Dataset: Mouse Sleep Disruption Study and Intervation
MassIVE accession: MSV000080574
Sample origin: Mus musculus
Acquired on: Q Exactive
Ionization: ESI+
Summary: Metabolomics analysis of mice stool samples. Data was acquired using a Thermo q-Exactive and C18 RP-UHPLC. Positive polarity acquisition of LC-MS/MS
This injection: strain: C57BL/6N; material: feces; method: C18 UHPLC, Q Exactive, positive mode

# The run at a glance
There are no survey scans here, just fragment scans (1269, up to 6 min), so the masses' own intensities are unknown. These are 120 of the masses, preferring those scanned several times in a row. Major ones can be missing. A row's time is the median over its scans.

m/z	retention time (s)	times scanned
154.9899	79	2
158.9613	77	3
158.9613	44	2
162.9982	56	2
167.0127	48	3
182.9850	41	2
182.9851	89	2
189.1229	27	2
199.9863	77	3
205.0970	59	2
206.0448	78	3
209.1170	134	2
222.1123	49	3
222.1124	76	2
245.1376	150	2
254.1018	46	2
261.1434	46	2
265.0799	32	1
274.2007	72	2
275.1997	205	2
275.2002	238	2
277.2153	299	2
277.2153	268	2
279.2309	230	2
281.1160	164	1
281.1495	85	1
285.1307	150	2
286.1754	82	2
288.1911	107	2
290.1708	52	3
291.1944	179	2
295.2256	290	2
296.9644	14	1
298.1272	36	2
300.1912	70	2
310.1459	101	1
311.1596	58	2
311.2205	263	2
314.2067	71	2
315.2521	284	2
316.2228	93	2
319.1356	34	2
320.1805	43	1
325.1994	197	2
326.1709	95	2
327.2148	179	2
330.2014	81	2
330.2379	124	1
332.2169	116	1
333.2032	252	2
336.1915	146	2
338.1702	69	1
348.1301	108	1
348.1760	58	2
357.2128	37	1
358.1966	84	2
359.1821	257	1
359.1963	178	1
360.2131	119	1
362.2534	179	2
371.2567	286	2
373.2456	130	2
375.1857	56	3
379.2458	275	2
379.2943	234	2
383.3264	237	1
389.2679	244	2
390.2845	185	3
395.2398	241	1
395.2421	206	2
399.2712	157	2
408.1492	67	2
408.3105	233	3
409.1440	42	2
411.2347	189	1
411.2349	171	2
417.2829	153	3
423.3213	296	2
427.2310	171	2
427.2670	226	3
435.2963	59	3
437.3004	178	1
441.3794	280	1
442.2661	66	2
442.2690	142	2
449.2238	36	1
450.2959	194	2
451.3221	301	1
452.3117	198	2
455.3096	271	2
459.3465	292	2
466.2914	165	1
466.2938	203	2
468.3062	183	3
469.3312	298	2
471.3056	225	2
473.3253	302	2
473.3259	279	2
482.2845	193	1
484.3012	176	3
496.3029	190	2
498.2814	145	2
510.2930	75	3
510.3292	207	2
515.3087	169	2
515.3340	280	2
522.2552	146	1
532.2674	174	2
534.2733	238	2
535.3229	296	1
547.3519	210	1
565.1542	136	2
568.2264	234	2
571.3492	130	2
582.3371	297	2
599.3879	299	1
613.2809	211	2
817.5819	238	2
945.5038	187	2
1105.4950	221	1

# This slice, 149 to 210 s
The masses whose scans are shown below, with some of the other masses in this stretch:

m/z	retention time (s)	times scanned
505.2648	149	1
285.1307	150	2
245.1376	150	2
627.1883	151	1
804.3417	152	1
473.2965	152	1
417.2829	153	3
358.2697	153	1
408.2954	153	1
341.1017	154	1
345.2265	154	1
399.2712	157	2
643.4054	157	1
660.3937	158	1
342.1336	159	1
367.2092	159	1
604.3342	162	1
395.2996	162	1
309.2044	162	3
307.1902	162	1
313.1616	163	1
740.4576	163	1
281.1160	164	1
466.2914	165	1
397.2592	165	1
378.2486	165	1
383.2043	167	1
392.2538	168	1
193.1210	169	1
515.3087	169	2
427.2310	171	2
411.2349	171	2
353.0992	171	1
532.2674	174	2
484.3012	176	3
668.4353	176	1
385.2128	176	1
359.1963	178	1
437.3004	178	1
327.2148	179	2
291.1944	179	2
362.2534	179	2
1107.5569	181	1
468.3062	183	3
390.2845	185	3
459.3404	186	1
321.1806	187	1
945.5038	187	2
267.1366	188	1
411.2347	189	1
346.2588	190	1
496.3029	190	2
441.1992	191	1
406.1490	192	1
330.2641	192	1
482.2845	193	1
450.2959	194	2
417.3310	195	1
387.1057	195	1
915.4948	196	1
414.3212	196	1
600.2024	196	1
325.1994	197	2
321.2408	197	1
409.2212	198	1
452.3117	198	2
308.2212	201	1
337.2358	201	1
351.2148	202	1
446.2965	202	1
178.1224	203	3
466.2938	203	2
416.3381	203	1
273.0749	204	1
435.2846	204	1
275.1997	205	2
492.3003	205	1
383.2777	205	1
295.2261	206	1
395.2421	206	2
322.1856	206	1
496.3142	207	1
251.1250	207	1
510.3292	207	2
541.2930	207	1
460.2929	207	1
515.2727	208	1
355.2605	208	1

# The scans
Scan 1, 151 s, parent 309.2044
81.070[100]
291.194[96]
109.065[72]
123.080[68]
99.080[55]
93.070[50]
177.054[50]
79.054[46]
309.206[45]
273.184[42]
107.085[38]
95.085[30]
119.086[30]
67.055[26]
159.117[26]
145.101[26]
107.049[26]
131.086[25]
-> Neutral losses: H2O to 291.194, 2 H2O to 273.184. Fragments with one fitting formula: 159.117 C12H15+, 145.101 C11H13+, 131.086 C10H11+, 119.086 C9H11+, 107.085 C8H11+, 95.085 C7H11+, 93.070 C7H9+, 81.070 C6H9+, 79.054 C6H7+, 67.055 C5H7+. No confident formula. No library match.

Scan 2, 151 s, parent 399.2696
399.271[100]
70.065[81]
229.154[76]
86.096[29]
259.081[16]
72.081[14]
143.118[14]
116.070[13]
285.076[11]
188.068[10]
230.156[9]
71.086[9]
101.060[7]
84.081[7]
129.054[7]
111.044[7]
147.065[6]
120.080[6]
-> Fragments with one fitting formula: 120.080 C8H10N+, 116.070 C5H10NO2+, 86.096 C5H12N+, 84.081 C5H10N+, 72.081 C4H10N+, 71.086 C5H11+, 70.065 C4H8N+. Possible markers: 86.096 (leucine or isoleucine immonium), 70.065 (proline immonium). No confident formula. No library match.

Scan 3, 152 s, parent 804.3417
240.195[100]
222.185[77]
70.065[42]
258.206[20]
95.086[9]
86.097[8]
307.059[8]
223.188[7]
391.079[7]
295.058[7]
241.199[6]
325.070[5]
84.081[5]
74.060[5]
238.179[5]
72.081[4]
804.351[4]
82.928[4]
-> Fragments with one fitting formula: 95.086 C7H11+, 86.097 C5H12N+, 84.081 C5H10N+, 70.065 C4H8N+. Possible markers: 70.065 (proline immonium). No confident formula. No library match.

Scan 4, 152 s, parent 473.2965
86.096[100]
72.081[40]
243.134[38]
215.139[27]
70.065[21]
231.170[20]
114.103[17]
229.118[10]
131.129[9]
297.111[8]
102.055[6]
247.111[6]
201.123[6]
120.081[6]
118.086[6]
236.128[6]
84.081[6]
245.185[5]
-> Likely formula C22H40N4O7 ([M+H]+, ion C22H41N4O7+). Confidence 0.71.
Annotated peaks:
- 247.111 C18H15O+
- 245.185 C12H25N2O3+
- 243.134 C11H19N2O4+
- 236.128 C13H18NO3+
- 231.170 C11H23N2O3+
- 229.118 C10H17N2O4+
- 215.139 C10H19N2O3+
- 201.123 C9H17N2O3+
- 131.129 C5H15N4+
- 120.081 C8H10N+
- 118.086 C5H12NO2+
- 114.103 C5H12N3+
- 102.055 C4H8NO2+
- 86.096 C5H12N+
- 84.081 C5H10N+
- 72.081 C4H10N+
- 70.065 C4H8N+

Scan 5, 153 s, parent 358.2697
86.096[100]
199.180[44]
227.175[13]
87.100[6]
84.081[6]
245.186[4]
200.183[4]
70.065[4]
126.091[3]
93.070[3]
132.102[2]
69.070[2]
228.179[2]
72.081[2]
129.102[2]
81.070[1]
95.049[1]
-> Likely formula C18H35N3O4 ([M+H]+, ion C18H36N3O4+). Confidence 0.99.
Candidates for C18H35N3O4 [M+H]+, with the chance of each:
- Leu-leu-leu, CC(C)CC(N)C(=O)NC(CC(C)C)C(=O)NC(CC(C)C)C(=O)O, p=15%
- Ile-Ile-Ile, CCC(C)C(N)C(=O)NC(C(=O)NC(C(=O)O)C(C)CC)C(C)CC, p=4%
- not listed, p=81%
Annotated peaks:
- 245.186 C12H25N2O3+
- 227.175 C12H23N2O2+
- 199.180 C11H23N2O+
- 86.096 C5H12N+
- 84.081 C5H10N+

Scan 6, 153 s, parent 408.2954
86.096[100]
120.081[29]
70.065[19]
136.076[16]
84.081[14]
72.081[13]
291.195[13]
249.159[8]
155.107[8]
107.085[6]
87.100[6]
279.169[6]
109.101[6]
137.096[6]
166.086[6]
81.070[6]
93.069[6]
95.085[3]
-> Ranked ion formulas (unconfirmed): C20H42NO7+ 0.60. If C20H42NO7+: assigned ions: 291.195 C18H27O3+, 166.086 C9H12NO2+, 155.107 C9H15O2+, 137.096 C9H13O+, 109.101 C8H13+, 107.085 C8H11+, 93.069 C7H9+, 81.070 C6H9+. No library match.

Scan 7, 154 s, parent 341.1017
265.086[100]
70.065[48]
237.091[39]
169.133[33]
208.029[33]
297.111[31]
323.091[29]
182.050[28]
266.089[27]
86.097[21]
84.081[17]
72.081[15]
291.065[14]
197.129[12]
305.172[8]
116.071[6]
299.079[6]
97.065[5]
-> Neutral losses: H2O to 323.091, CO2 to 297.111. Fragments with one fitting formula: 116.071 C5H10NO2+, 86.097 C5H12N+, 84.081 C5H10N+, 72.081 C4H10N+, 70.065 C4H8N+. Possible markers: 86.097 (leucine or isoleucine immonium), 84.081 (lysine or pipecolate immonium), 70.065 (proline immonium). No confident formula. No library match.

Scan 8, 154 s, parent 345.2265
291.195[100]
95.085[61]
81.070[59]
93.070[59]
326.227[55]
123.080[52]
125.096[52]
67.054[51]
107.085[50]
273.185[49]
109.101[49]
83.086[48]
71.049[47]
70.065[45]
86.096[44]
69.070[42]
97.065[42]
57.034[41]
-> Neutral losses: 3 H2O to 291.195. Fragments with one fitting formula: 109.101 C8H13+, 107.085 C8H11+, 95.085 C7H11+, 93.070 C7H9+, 86.096 C5H12N+, 83.086 C6H11+, 81.070 C6H9+, 71.049 C4H7O+, 70.065 C4H8N+, 69.070 C5H9+, 67.054 C5H7+, 57.034 C3H5O+. Possible markers: 86.096 (leucine or isoleucine immonium), 70.065 (proline immonium). No confident formula. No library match.

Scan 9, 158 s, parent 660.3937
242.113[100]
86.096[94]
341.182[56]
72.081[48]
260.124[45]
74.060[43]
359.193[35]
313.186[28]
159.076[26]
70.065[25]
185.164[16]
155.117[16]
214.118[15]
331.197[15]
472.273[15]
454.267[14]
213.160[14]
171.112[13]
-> Ion formula probably C29H54N7O10+. The call may need more than this one scan. Confidence 0.71.
Annotated peaks:
- 331.197 C14H27N4O5+
- 214.118 C9H16N3O3+
- 213.160 C11H21N2O2+
- 185.164 C10H21N2O+
- 171.112 C8H15N2O2+
- 159.076 C6H11N2O3+
- 155.117 C8H15N2O+
- 86.096 C5H12N+
- 74.060 C3H8NO+
- 72.081 C4H10N+
- 70.065 C4H8N+

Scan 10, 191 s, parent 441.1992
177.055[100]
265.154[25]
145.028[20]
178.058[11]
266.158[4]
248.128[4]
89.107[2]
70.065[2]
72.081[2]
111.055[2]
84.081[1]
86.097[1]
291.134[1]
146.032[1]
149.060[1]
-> Neutral formula C24H28N2O6 ([M+H]+); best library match Diferuloyl putrescine, SMILES COc1cc(C=CC(=O)NCCCCNC(=O)C=Cc2ccc(O)c(OC)c2)ccc1O. Compound class: Benzenoids / Phenols.
Annotated peaks:
- 291.134 C15H19N2O4+ from *C(=O)NCCCCNC(=O)C=Cc1ccc(O)c(OC)c1
- 265.154 C14H21N2O3+ from *NCCCCNC(=O)C=Cc1ccc(O)c(OC)c1
- 248.128 C14H18NO3+ from *CCCCNC(=O)C=Cc1ccc(O)c(OC)c1
- 177.055 C10H9O3+ feruloyl acylium
- 149.060 C9H9O2+ from *C=Cc1ccc(O)c(OC)c1
- 145.028 C9H5O2+

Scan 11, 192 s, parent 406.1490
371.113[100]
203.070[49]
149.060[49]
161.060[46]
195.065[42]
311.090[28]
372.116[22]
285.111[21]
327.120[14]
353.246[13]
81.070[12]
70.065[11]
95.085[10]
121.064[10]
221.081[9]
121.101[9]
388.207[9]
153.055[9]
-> Likely formula C20H20O8 ([M+NH4]+, ion C20H24NO8+). Confidence 0.95.
Annotated peaks:
- 371.113 C20H19O7+ (loss of H2O + NH3)
- 327.120 C19H19O5+ (loss of CH5NO3)
- 311.090 C18H15O5+
- 285.111 C17H17O4+
- 221.081 C12H13O4+
- 203.070 C12H11O3+
- 195.065 C10H11O4+
- 161.060 C10H9O2+
- 153.055 C8H9O3+
- 149.060 C9H9O2+
- 121.101 C9H13+
- 121.064 C8H9O+
- 95.085 C7H11+
- 81.070 C6H9+

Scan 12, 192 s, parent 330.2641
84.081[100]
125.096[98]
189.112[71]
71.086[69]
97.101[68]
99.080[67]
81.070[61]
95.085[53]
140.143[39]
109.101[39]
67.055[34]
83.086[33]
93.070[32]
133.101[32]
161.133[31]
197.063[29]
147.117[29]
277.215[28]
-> Ion formula C18H36NO4+; adduct and structure open. Confidence 1.00.
Annotated peaks:
- 277.215 C18H29O2+ (loss of 2 H2O + NH3)
- 189.112 C9H17O4+
- 161.133 C12H17+
- 147.117 C11H15+
- 140.143 C9H18N+
- 133.101 C10H13+
- 125.096 C8H13O+
- 109.101 C8H13+
- 99.080 C6H11O+
- 97.101 C7H13+
- 95.085 C7H11+
- 93.070 C7H9+
- 84.081 C5H10N+
- 83.086 C6H11+
- 81.070 C6H9+
- 71.086 C5H11+
- 67.055 C5H7+

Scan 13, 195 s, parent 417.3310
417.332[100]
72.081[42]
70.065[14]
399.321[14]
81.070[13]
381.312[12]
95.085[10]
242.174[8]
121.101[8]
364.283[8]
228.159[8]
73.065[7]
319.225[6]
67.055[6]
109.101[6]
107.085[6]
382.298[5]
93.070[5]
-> Likely formula C22H44N2O5 ([M+H]+, ion C22H45N2O5+). Confidence 0.86.
Annotated peaks:
- 417.332 C22H45N2O5+ (precursor)
- 399.321 C22H43N2O4+ (loss of H2O)
- 381.312 C22H41N2O3+ (loss of 2 H2O)
- 364.283 C22H38NO3+ (loss of 2 H2O + NH3)
- 242.174 C13H24NO3+
- 228.159 C12H22NO3+
- 121.101 C9H13+
- 109.101 C8H13+
- 107.085 C8H11+
- 95.085 C7H11+
- 93.070 C7H9+
- 81.070 C6H9+
- 73.065 C4H9O+
- 72.081 C4H10N+
- 70.065 C4H8N+
- 67.055 C5H7+

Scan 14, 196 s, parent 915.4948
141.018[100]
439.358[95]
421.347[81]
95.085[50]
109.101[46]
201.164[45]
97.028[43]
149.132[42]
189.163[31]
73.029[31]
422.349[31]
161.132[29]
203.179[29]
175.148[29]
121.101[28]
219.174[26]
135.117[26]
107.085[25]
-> Ion formula C46H75O18+; adduct and structure open. Confidence 0.99.
Annotated peaks:
- 439.358 C30H47O2+
- 421.347 C30H45O+
- 219.174 C15H23O+
- 203.179 C15H23+
- 201.164 C15H21+
- 189.163 C14H21+
- 175.148 C13H19+
- 161.132 C12H17+
- 149.132 C11H17+
- 141.018 C6H5O4+
- 135.117 C10H15+
- 121.101 C9H13+
- 109.101 C8H13+
- 107.085 C8H11+
- 97.028 C5H5O2+
- 95.085 C7H11+
- 73.029 C3H5O2+

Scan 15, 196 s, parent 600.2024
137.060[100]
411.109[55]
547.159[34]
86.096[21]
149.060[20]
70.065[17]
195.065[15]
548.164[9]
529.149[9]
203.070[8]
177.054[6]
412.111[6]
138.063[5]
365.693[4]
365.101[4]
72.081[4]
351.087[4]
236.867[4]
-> Ion formula C30H34NO12+; adduct and structure open. Confidence 0.94.
Annotated peaks:
- 547.159 C30H27O10+ (loss of 2 H2O + NH3)
- 529.149 C30H25O9+
- 411.109 C22H19O8+
- 365.101 C21H17O6+
- 351.087 C20H15O6+
- 203.070 C12H11O3+
- 195.065 C10H11O4+
- 177.054 C10H9O3+
- 149.060 C9H9O2+
- 137.060 C8H9O2+

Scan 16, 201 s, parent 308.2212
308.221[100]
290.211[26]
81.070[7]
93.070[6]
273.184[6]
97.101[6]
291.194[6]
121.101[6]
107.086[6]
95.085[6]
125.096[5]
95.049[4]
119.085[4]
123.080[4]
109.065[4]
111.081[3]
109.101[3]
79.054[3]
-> Ion formula C18H30NO3+; adduct and structure open. Confidence 0.99.
Annotated peaks:
- 308.221 C18H30NO3+ (precursor)
- 291.194 C18H27O3+ (loss of NH3)
- 290.211 C18H28NO2+ (loss of H2O)
- 273.184 C18H25O2+ (loss of H2O + NH3)
- 125.096 C8H13O+
- 123.080 C8H11O+
- 121.101 C9H13+
- 119.085 C9H11+
- 111.081 C7H11O+
- 109.101 C8H13+
- 109.065 C7H9O+
- 107.086 C8H11+
- 97.101 C7H13+
- 95.085 C7H11+
- 95.049 C6H7O+
- 93.070 C7H9+
- 81.070 C6H9+
- 79.054 C6H7+

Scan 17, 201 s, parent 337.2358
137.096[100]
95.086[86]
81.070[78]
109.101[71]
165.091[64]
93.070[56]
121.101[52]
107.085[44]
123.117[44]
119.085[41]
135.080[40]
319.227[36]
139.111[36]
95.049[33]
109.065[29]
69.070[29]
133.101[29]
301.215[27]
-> Ion formula C20H33O4+; adduct and structure open. Confidence 1.00.
Annotated peaks:
- 319.227 C20H31O3+ (loss of H2O)
- 301.215 C20H29O2+ (loss of 2 H2O)
- 165.091 C10H13O2+
- 139.111 C9H15O+
- 137.096 C9H13O+
- 135.080 C9H11O+
- 133.101 C10H13+
- 123.117 C9H15+
- 121.101 C9H13+
- 119.085 C9H11+
- 109.101 C8H13+
- 109.065 C7H9O+
- 107.085 C8H11+
- 95.086 C7H11+
- 95.049 C6H7O+
- 93.070 C7H9+
- 81.070 C6H9+
- 69.070 C5H9+

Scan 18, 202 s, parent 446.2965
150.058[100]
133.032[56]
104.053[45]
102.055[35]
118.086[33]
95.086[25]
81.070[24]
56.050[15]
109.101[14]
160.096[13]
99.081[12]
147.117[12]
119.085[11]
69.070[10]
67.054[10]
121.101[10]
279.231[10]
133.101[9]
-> Likely formula C23H43NO5S ([M+H]+, ion C23H44NO5S+). Confidence 0.90. Class: Carboxylic acids and derivatives.
Annotated peaks:
- 279.231 C18H31O2+
- 160.096 C7H14NO3+
- 150.058 C5H12NO2S+
- 147.117 C11H15+
- 133.101 C10H13+
- 133.032 C5H9O2S+
- 121.101 C9H13+
- 119.085 C9H11+
- 118.086 C5H12NO2+
- 109.101 C8H13+
- 104.053 C4H10NS+
- 102.055 C4H8NO2+
- 99.081 C6H11O+
- 95.086 C7H11+
- 81.070 C6H9+
- 69.070 C5H9+
- 67.054 C5H7+
- 56.050 C3H6N+

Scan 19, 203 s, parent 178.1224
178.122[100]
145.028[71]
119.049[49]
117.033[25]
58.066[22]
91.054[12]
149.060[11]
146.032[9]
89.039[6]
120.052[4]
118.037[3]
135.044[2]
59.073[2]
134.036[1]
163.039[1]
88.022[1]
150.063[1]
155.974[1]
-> Likely formula C11H16NO ([M]+, ion C11H16NO+).

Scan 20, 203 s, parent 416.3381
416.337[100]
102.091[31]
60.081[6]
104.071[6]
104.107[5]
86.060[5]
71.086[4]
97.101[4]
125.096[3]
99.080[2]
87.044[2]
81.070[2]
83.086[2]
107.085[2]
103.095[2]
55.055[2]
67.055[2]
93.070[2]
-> Ion formula probably C23H46NO5+. Confidence 0.85.
Annotated peaks:
- 416.337 C23H46NO5+ (precursor)
- 125.096 C8H13O+
- 107.085 C8H11+
- 104.107 C5H14NO+
- 104.071 C4H10NO2+
- 102.091 C5H12NO+
- 99.080 C6H11O+
- 97.101 C7H13+
- 93.070 C7H9+
- 87.044 C4H7O2+
- 86.060 C4H8NO+
- 83.086 C6H11+
- 81.070 C6H9+
- 71.086 C5H11+
- 67.055 C5H7+
- 60.081 C3H10N+
- 55.055 C4H7+

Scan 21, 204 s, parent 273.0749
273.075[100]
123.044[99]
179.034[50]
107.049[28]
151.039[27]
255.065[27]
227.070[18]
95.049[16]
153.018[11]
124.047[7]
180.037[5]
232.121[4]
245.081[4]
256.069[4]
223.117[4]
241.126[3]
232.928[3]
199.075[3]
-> [M+H]+ of C15H12O5; best candidate, uncertain: BIDD:ER0071, O=C1c2c(O)cc(O)cc2OCC1c1ccc(O)cc1. Confidence 0.52. Class: Isoflavonoids.
Candidates for C15H12O5 [M+H]+, with the chance of each:
- BIDD:ER0071, O=C1c2c(O)cc(O)cc2OCC1c1ccc(O)cc1, p=52%
- 6-Hydroxydihydrodaidzein, O=C1c2cc(O)c(O)cc2OCC1c1ccc(O)cc1, p=18%
- 8-Hydroxydihydrodaidzein, O=C1c2ccc(O)c(O)c2OCC1c1ccc(O)cc1, p=5%
- 7,8-dihydroxy-3-(4-hydroxyphenyl)-3,4-dihydrochromen-2-one, O=C1Oc2c(ccc(O)c2O)CC1c1ccc(O)cc1, p=4%
- not listed, p=21%
Annotated peaks:
- 273.075 C15H13O5+ (precursor)
- 255.065 C15H11O4+ (loss of H2O)
- 227.070 C14H11O3+ (loss of CH2O2)
- 179.034 C9H7O4+ (loss of C6H6O)
- 153.018 C7H5O4+
- 151.039 C8H7O3+
- 123.044 C7H7O2+
- 107.049 C7H7O+
- 95.049 C6H7O+

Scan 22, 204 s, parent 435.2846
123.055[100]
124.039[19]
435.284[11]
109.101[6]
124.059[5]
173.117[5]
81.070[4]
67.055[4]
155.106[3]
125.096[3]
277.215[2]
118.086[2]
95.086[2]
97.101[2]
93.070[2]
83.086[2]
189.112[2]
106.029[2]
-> Ion formula probably C24H39N2O5+. This scan alone may not settle the call. Confidence 0.73.
Annotated peaks:
- 435.284 C24H39N2O5+ (precursor)
- 173.117 C9H17O3+
- 124.039 C6H6NO2+
- 123.055 C6H7N2O+
- 109.101 C8H13+

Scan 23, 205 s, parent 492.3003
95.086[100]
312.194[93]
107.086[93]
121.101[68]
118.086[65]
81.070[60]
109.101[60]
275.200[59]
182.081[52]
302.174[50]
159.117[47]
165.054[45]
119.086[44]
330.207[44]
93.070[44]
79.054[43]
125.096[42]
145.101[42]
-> Fragments with one fitting formula: 159.117 C12H15+, 145.101 C11H13+, 121.101 C9H13+, 119.086 C9H11+, 118.086 C5H12NO2+, 109.101 C8H13+, 107.086 C8H11+, 95.086 C7H11+, 93.070 C7H9+, 81.070 C6H9+, 79.054 C6H7+. No confident formula. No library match.

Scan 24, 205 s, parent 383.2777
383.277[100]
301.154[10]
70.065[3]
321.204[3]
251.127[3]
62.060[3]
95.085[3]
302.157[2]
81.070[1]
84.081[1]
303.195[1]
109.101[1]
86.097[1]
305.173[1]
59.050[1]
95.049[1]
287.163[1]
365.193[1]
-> Fragments with one fitting formula: 109.101 C8H13+, 95.085 C7H11+, 86.097 C5H12N+, 84.081 C5H10N+, 81.070 C6H9+, 70.065 C4H8N+, 62.060 C2H8NO+, 59.050 C3H7O+. Possible markers: 84.081 (lysine or pipecolate immonium), 70.065 (proline immonium). No confident formula. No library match.

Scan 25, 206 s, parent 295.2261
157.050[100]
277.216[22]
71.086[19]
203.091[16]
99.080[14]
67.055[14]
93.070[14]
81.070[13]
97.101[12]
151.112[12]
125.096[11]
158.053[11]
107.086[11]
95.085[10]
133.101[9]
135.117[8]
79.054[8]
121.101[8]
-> Ion formula probably C18H31O3+. Confidence 0.80.
Annotated peaks:
- 277.216 C18H29O2+ (loss of H2O)
- 151.112 C10H15O+
- 135.117 C10H15+
- 133.101 C10H13+
- 125.096 C8H13O+
- 121.101 C9H13+
- 107.086 C8H11+
- 99.080 C6H11O+
- 97.101 C7H13+
- 95.085 C7H11+
- 93.070 C7H9+
- 81.070 C6H9+
- 79.054 C6H7+
- 71.086 C5H11+
- 67.055 C5H7+

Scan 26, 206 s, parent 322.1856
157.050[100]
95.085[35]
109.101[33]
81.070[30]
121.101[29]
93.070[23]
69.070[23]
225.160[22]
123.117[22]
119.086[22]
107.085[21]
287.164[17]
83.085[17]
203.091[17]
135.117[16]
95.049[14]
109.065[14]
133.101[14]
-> Ion formula probably C14H28NO7+. Confidence 0.54.
Annotated peaks:
- 203.091 C9H15O5+
- 157.050 C7H9O4+
- 135.117 C10H15+
- 133.101 C10H13+
- 123.117 C9H15+
- 121.101 C9H13+
- 119.086 C9H11+
- 109.101 C8H13+
- 109.065 C7H9O+
- 107.085 C8H11+
- 95.085 C7H11+
- 95.049 C6H7O+
- 93.070 C7H9+
- 83.085 C6H11+
- 81.070 C6H9+
- 69.070 C5H9+

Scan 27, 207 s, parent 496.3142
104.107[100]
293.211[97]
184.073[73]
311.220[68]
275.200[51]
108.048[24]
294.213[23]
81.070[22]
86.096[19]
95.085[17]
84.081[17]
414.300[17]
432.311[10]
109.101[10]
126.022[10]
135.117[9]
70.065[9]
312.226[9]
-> Fragments with one fitting formula: 135.117 C10H15+, 109.101 C8H13+, 104.107 C5H14NO+, 95.085 C7H11+, 86.096 C5H12N+, 84.081 C5H10N+, 81.070 C6H9+, 70.065 C4H8N+. Possible markers: 104.107 (choline), 84.081 (lysine or pipecolate immonium). No confident formula. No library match.

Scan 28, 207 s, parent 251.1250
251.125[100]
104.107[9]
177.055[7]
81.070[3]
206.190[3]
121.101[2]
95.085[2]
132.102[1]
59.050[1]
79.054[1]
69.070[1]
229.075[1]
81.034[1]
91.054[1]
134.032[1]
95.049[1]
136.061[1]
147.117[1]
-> Ion formula C12H20NaO4+; adduct and structure open. Another ion of the same compound would help confirm this.

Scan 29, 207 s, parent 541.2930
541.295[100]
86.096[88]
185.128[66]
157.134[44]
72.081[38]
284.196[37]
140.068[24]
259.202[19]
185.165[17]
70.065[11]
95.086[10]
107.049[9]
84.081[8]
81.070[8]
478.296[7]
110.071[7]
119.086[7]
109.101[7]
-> Fragments with one fitting formula: 157.134 C8H17N2O+, 119.086 C9H11+, 109.101 C8H13+, 95.086 C7H11+, 86.096 C5H12N+, 84.081 C5H10N+, 81.070 C6H9+, 72.081 C4H10N+, 70.065 C4H8N+. Possible markers: 86.096 (leucine or isoleucine immonium). No confident formula. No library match.

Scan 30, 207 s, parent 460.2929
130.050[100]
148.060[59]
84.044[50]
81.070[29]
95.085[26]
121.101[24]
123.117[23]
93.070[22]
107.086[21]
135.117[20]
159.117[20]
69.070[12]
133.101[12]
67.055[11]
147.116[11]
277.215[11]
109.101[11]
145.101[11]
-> Likely formula C23H41NO8 ([M+H]+, ion C23H42NO8+). Confidence 0.89. Class: Carboxylic acids and derivatives.
Annotated peaks:
- 277.215 C18H29O2+
- 159.117 C12H15+
- 148.060 C5H10NO4+
- 147.116 C11H15+
- 145.101 C11H13+
- 135.117 C10H15+
- 133.101 C10H13+
- 130.050 C5H8NO3+
- 123.117 C9H15+
- 121.101 C9H13+
- 109.101 C8H13+
- 107.086 C8H11+
- 95.085 C7H11+
- 93.070 C7H9+
- 84.044 C4H6NO+
- 81.070 C6H9+
- 69.070 C5H9+
- 67.055 C5H7+

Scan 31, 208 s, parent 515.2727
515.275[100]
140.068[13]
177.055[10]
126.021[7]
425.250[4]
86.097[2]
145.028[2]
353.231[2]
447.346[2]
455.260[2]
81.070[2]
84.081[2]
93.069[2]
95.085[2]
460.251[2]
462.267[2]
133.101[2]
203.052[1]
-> Likely formula C26H37F3N2O5 ([M+H]+, ion C26H38F3N2O5+). Confidence 0.73.
Candidates for C26H37F3N2O5 [M+H]+, with the chance of each:
- COC(=O)C(CC(C)C(F)(F)F)NC(=O)C1CCC2C3CCC4NC(=O)CC(=O)C4(C)C3CCC12C, p=39%
- not listed, p=61%
Annotated peaks:
- 515.275 C26H38F3N2O5+ (precursor)
- 462.267 C26H37FNO5+ (loss of HF2N)
- 455.260 C25H37F2O5+ (loss of CHFN2)
- 145.028 C9H5O2+
- 140.068 C5H9F3N+
- 133.101 C10H13+
- 95.085 C7H11+
- 93.069 C7H9+
- 86.097 C5H12N+
- 84.081 C5H10N+
- 81.070 C6H9+

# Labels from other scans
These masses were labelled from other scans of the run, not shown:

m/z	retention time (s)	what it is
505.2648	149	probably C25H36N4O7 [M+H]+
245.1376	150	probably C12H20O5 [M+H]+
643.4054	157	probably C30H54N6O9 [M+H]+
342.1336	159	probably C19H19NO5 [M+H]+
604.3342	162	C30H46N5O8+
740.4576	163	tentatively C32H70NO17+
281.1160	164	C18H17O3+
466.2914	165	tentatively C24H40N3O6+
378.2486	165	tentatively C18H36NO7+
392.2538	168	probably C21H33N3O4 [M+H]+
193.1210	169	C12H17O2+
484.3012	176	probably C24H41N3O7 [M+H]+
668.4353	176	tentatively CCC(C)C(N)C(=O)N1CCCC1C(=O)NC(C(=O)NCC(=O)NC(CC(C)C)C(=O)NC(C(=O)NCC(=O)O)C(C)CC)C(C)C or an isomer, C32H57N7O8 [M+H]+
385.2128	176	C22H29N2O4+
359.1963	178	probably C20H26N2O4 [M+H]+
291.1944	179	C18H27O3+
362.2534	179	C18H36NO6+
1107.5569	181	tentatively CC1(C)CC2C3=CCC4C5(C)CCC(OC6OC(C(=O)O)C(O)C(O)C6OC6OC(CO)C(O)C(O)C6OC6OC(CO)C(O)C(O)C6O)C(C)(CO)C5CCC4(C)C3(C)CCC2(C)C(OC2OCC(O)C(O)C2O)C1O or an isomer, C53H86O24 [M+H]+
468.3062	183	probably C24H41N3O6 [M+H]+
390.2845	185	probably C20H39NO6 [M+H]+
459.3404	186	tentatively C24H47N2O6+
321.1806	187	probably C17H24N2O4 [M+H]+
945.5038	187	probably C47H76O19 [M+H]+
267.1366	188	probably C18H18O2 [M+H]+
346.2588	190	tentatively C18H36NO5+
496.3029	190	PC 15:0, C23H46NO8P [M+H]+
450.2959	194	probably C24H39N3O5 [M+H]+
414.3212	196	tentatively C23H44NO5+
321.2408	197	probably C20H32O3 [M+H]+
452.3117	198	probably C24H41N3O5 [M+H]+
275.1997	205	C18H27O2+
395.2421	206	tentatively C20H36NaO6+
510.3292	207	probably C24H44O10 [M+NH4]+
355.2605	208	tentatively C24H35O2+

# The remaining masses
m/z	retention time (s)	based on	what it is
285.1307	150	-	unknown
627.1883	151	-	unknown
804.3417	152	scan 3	unknown
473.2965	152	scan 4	probably C22H40N4O7 [M+H]+
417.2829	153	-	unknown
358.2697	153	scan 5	probably C18H35N3O4 [M+H]+
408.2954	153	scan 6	unknown
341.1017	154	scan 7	unknown
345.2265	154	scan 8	unknown
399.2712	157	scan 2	unknown
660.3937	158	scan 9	tentatively C29H54N7O10+
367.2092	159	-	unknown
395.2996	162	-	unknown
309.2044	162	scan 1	unknown
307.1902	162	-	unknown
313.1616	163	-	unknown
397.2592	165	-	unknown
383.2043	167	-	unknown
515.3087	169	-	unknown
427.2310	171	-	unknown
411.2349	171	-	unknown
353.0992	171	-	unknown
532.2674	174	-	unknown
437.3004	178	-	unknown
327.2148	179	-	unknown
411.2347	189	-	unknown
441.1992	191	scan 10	putatively Diferuloyl putrescine, C24H28N2O6 [M+H]+
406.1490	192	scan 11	probably C20H20O8 [M+NH4]+
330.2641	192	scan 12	C18H36NO4+
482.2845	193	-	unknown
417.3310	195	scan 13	probably C22H44N2O5 [M+H]+
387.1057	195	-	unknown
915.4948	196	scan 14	C46H75O18+
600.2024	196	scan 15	C30H34NO12+
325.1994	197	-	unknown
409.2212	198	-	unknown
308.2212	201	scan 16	C18H30NO3+
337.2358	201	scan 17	C20H33O4+
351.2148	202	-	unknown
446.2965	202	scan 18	probably C23H43NO5S [M+H]+
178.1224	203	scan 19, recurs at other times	probably C11H16NO [M]+ (perhaps background, or a peak's tail)
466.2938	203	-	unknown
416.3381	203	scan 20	tentatively C23H46NO5+
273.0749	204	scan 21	tentatively BIDD:ER0071, C15H12O5 [M+H]+
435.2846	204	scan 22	tentatively C24H39N2O5+
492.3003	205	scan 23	unknown
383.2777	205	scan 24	unknown
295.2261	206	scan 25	tentatively C18H31O3+
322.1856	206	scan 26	tentatively C14H28NO7+
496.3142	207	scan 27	unknown
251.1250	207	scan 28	probably C12H20NaO4+
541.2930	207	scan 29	unknown
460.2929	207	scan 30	probably C23H41NO8 [M+H]+
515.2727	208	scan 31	probably C26H37F3N2O5 [M+H]+